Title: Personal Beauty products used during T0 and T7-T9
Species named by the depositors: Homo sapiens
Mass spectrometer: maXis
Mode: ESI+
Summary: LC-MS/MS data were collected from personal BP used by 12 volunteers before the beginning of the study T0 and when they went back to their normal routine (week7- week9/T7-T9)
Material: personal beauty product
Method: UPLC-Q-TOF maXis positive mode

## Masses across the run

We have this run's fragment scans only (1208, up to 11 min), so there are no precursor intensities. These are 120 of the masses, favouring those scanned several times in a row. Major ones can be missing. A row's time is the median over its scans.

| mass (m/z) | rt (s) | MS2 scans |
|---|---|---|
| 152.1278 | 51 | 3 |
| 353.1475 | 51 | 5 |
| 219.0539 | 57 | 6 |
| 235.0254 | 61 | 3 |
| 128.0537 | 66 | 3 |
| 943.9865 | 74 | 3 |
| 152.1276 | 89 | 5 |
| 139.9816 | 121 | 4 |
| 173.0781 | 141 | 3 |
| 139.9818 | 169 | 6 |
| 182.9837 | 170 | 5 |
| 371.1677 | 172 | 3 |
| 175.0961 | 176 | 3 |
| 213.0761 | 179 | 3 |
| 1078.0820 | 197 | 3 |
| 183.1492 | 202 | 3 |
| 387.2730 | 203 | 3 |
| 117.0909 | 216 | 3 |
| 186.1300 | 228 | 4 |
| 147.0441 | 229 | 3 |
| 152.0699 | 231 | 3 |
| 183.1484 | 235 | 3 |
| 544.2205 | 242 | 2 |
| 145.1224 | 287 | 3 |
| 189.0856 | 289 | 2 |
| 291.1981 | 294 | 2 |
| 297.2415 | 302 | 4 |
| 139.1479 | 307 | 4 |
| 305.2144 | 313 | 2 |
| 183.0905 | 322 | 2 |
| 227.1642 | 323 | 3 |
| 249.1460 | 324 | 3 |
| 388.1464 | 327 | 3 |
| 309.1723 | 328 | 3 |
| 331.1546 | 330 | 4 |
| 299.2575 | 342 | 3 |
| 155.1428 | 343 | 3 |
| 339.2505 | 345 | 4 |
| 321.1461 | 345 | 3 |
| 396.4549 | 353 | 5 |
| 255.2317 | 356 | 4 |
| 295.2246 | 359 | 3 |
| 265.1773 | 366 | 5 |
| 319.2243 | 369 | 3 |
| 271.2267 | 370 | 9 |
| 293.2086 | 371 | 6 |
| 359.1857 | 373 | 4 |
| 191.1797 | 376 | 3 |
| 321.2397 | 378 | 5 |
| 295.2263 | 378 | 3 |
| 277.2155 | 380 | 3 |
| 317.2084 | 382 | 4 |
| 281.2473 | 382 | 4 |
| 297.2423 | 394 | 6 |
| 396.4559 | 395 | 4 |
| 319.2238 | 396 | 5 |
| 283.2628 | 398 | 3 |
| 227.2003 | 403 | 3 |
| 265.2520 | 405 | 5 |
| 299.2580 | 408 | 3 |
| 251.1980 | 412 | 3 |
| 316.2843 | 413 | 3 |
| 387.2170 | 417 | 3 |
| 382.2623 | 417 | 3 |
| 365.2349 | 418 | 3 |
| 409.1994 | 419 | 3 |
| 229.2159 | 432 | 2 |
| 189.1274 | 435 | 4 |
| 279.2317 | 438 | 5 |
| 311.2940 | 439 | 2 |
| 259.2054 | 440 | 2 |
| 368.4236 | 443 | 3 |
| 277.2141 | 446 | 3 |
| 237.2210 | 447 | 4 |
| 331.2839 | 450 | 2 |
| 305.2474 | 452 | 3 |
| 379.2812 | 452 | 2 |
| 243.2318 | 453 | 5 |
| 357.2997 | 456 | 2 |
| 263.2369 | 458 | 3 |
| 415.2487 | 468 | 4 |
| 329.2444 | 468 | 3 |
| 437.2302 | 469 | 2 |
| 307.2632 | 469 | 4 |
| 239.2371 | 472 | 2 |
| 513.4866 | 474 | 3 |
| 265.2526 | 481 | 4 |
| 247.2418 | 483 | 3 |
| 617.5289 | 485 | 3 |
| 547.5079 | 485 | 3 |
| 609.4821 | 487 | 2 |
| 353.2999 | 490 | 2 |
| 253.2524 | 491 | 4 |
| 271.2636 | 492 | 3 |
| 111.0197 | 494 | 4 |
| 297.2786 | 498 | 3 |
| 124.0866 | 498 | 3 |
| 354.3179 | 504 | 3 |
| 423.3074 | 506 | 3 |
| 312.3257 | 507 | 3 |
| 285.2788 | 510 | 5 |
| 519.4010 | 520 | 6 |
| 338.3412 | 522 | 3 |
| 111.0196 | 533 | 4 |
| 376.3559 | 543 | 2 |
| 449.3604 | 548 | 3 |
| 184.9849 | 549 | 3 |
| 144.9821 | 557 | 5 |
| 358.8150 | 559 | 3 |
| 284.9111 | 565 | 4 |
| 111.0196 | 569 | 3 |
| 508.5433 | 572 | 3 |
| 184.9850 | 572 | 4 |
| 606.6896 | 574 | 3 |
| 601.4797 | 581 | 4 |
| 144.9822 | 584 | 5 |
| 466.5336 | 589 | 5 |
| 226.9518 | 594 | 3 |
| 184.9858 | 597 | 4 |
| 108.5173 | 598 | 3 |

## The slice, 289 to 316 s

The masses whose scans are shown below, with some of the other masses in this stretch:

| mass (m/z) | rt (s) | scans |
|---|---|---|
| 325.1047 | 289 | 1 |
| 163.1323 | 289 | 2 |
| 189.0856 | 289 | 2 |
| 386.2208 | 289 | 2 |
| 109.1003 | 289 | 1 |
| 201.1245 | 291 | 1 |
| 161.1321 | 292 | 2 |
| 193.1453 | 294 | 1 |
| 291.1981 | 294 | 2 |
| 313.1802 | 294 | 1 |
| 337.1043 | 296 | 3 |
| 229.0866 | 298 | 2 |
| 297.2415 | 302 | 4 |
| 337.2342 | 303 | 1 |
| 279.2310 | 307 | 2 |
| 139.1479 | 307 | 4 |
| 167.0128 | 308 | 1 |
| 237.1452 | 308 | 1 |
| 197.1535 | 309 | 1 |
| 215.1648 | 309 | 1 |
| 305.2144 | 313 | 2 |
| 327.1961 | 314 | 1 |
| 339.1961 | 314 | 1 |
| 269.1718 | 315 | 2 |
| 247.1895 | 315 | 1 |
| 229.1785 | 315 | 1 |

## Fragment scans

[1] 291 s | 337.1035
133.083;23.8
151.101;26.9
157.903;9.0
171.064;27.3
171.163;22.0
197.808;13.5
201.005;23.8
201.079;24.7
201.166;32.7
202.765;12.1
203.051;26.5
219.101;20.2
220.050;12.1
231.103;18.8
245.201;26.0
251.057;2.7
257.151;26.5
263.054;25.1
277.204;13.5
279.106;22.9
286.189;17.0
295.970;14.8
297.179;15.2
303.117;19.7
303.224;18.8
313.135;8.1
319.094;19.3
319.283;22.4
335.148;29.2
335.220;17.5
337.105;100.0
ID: Mass differences fit H2O to 319.094, H2S to 303.117. Formula: undetermined. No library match.

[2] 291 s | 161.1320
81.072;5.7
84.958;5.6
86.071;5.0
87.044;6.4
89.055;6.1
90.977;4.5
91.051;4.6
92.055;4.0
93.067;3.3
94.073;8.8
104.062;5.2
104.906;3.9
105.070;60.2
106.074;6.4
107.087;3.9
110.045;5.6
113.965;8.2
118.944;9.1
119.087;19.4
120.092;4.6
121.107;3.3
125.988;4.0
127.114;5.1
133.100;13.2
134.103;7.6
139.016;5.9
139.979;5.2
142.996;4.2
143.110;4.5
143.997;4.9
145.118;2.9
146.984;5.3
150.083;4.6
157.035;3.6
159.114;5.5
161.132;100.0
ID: Mass differences fit C2H4 to 133.100, C4H8 to 105.070. Tentative composition C12H17+. Estimated probability 0.59.

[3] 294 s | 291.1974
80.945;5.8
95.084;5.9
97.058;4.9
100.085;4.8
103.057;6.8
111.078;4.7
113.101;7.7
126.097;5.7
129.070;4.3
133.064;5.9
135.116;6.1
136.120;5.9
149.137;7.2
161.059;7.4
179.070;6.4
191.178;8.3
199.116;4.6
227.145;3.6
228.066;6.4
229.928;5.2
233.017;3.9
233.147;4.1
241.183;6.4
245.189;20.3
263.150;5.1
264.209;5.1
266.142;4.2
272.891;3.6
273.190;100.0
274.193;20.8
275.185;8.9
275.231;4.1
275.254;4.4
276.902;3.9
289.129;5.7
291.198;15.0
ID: Tentative composition C18H27O3+. A better scan would help confirm this.

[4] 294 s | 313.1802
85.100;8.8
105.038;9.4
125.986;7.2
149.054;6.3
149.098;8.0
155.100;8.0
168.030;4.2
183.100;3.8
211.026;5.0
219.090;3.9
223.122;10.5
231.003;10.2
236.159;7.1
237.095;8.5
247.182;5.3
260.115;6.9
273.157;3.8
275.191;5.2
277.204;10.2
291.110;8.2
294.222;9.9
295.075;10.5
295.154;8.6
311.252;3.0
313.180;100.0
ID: Tentative composition C18H26NaO3+. Another ion of the same compound would help confirm this.

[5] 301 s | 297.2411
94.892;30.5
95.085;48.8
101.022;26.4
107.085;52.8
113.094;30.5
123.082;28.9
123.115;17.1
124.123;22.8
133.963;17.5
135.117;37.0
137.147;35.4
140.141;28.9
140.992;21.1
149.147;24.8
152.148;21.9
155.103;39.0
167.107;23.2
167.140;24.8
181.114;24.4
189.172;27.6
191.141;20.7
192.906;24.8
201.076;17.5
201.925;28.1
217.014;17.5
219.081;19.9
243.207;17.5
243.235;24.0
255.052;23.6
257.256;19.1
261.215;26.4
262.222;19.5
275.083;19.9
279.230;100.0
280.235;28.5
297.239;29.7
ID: Mass differences fit H2O to 279.230, 3 H2O to 243.207. Tentative composition C18H33O3+. Some main peaks are unassigned, so the spectrum may be mixed.

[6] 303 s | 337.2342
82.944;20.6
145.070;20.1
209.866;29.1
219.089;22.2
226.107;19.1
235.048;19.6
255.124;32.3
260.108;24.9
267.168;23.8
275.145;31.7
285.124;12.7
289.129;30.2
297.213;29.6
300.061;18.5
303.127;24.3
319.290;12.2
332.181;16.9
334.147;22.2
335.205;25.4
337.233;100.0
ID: Tentative composition C18H34NaO4+. Another ion of the same compound would help confirm this. Some main peaks are unassigned, so the spectrum may be mixed.

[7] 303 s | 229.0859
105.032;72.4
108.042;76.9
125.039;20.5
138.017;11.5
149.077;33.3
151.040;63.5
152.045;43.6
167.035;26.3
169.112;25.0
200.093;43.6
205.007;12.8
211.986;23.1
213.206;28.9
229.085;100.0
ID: Mass differences fit C6H6 to 151.040. Likely formula C14H12O3 ([M+H]+, ion C14H13O3+). Some main peaks are unassigned, so the spectrum may be mixed.

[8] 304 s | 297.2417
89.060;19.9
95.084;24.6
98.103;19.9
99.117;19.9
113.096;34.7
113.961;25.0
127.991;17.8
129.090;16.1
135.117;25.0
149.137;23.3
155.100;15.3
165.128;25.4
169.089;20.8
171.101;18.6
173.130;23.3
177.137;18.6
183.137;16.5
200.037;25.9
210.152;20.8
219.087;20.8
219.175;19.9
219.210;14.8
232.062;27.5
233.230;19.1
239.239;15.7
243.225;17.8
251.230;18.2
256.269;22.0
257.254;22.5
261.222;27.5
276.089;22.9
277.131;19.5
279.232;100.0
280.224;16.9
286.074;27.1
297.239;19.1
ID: Mass differences fit H2O to 279.232. Tentative composition C18H33O3+. Some main peaks are unassigned, so the spectrum may be mixed.

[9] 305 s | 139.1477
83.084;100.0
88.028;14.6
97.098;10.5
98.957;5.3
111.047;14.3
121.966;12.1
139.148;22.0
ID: Mass differences fit C4H8 to 83.084. Tentative composition C10H19+. Estimated probability 0.82.

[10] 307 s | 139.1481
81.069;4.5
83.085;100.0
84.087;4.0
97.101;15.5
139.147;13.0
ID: The ion is C10H19+. Estimated probability 0.99.

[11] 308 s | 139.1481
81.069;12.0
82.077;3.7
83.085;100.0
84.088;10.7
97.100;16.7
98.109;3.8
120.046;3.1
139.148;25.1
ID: The ion is C10H19+. Estimated probability 1.00.
Possible structures for C10H20O [M+H-H2O]+ (probability): 2,7-dimethyloct-6-en-2-ol, CC(C)=CCCCC(C)(C)O 0.08; 1,2,4,4-tetramethylcyclohexan-1-ol, CC1CC(C)(C)CCC1(C)O 0.05; Menthol(-), CC1CCC(C(C)C)C(O)C1 0.04; none of these 0.83

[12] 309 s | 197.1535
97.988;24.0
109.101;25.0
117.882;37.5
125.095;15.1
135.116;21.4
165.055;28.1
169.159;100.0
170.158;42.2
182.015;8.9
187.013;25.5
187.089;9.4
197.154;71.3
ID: Mass differences fit CO to 169.159. Tentative composition C12H21O2+. Estimated probability 0.65.
Possible structures (probability): C=C(C)COCC(=C)COCC(=C)C as [M+H]+ 0.16; C=C(C)C1CC(CC(=O)OC)C1(C)C as [M+H]+ 0.08; methyl (6S)-6,7-dimethyl-3-methylideneoct-7-enoate, C=C(CCC(C)C(=C)C)CC(=O)OC as [M+H]+ 0.07; 2-Ethylbutyric anhydride, CCC(CC)C(=O)OC(=O)C(CC)CC as [M+H-H2O]+ 0.04; none of these 0.65

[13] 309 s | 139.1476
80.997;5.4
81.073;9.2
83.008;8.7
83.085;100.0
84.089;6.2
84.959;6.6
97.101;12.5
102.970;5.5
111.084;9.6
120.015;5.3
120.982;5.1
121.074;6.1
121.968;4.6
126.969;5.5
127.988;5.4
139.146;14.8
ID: Mass differences fit C3H6 to 97.101, C4H8 to 83.085. The ion is C10H19+. A better scan would help confirm this. Estimated probability 0.98.
Possible structures for C10H20O [M+H-H2O]+ (probability): 2,7-dimethyloct-6-en-2-ol, CC(C)=CCCCC(C)(C)O 0.08; 1,2,4,4-tetramethylcyclohexan-1-ol, CC1CC(C)(C)CCC1(C)O 0.04; Menthol(-), CC1CCC(C(C)C)C(O)C1 0.03; none of these 0.85

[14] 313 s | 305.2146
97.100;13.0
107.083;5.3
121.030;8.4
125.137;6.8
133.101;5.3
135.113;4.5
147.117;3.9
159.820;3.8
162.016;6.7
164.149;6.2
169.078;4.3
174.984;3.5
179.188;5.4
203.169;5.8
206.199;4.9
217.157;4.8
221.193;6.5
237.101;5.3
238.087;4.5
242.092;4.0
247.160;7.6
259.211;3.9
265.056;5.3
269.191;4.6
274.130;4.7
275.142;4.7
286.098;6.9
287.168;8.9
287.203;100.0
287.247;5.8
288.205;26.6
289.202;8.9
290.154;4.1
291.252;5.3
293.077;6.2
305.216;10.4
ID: Mass differences fit H2O to 287.203. Tentative composition C16H33O3S+. Estimated probability 0.54.

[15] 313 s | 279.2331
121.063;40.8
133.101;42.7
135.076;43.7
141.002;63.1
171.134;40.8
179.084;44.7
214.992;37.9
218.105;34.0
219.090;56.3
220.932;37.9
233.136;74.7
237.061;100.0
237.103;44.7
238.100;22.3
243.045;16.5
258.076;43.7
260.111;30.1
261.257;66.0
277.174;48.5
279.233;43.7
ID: Tentative composition C18H31O2+. Another ion of the same compound would help confirm this. Some main peaks are unassigned, so the spectrum may be mixed.

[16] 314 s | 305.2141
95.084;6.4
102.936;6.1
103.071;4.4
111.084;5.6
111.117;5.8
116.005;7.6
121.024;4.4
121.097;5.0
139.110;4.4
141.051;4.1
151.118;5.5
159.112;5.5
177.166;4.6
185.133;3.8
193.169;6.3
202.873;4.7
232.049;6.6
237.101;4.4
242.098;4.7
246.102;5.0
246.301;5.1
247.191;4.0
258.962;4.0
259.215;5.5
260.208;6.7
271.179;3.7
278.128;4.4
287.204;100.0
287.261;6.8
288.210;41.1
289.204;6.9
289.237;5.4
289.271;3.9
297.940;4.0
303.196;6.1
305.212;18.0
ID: Mass differences fit H2O to 287.204. Fragments with one fitting formula: 111.117 C8H15+. Tentative formulas, best first: C16H33O3S+, score 0.34. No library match.

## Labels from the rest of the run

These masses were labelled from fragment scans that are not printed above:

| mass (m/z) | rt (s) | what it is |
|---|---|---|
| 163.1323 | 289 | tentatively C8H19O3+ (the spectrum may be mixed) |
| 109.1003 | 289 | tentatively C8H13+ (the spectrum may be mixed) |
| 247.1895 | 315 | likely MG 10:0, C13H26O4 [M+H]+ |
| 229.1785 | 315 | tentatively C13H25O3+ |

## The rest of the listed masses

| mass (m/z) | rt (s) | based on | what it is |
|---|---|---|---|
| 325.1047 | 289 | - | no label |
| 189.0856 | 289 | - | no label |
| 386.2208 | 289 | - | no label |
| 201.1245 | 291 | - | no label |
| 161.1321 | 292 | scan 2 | tentatively C12H17+ |
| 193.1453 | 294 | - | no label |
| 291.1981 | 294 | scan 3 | tentatively C18H27O3+ |
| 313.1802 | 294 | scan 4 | tentatively C18H26NaO3+ |
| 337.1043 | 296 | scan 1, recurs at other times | no label (perhaps background, or a peak's tail) |
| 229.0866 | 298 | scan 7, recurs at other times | probably C14H12O3 [M+H]+ (the spectrum may be mixed) (perhaps background, or a peak's tail) |
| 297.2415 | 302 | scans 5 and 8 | tentatively C18H33O3+ (the spectrum may be mixed) |
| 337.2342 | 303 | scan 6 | tentatively C18H34NaO4+ (the spectrum may be mixed) |
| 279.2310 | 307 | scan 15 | tentatively C18H31O2+ (the spectrum may be mixed) |
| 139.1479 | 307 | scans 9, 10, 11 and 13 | tentatively C10H19+ |
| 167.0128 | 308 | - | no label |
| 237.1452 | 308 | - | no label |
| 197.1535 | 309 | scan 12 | tentatively C12H21O2+ |
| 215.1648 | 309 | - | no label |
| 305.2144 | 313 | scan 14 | tentatively C16H33O3S+ |
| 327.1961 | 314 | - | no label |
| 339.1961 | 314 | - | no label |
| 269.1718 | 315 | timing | probably [M+Na]+ of the molecule that gives 247.1895 (likely MG 10:0) |

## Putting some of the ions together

- At 315 s, 2 masses probably come from one molecule, likely MG 10:0 (C13H26O4): 247.1895 [M+H]+ and 269.1718 [M+Na]+.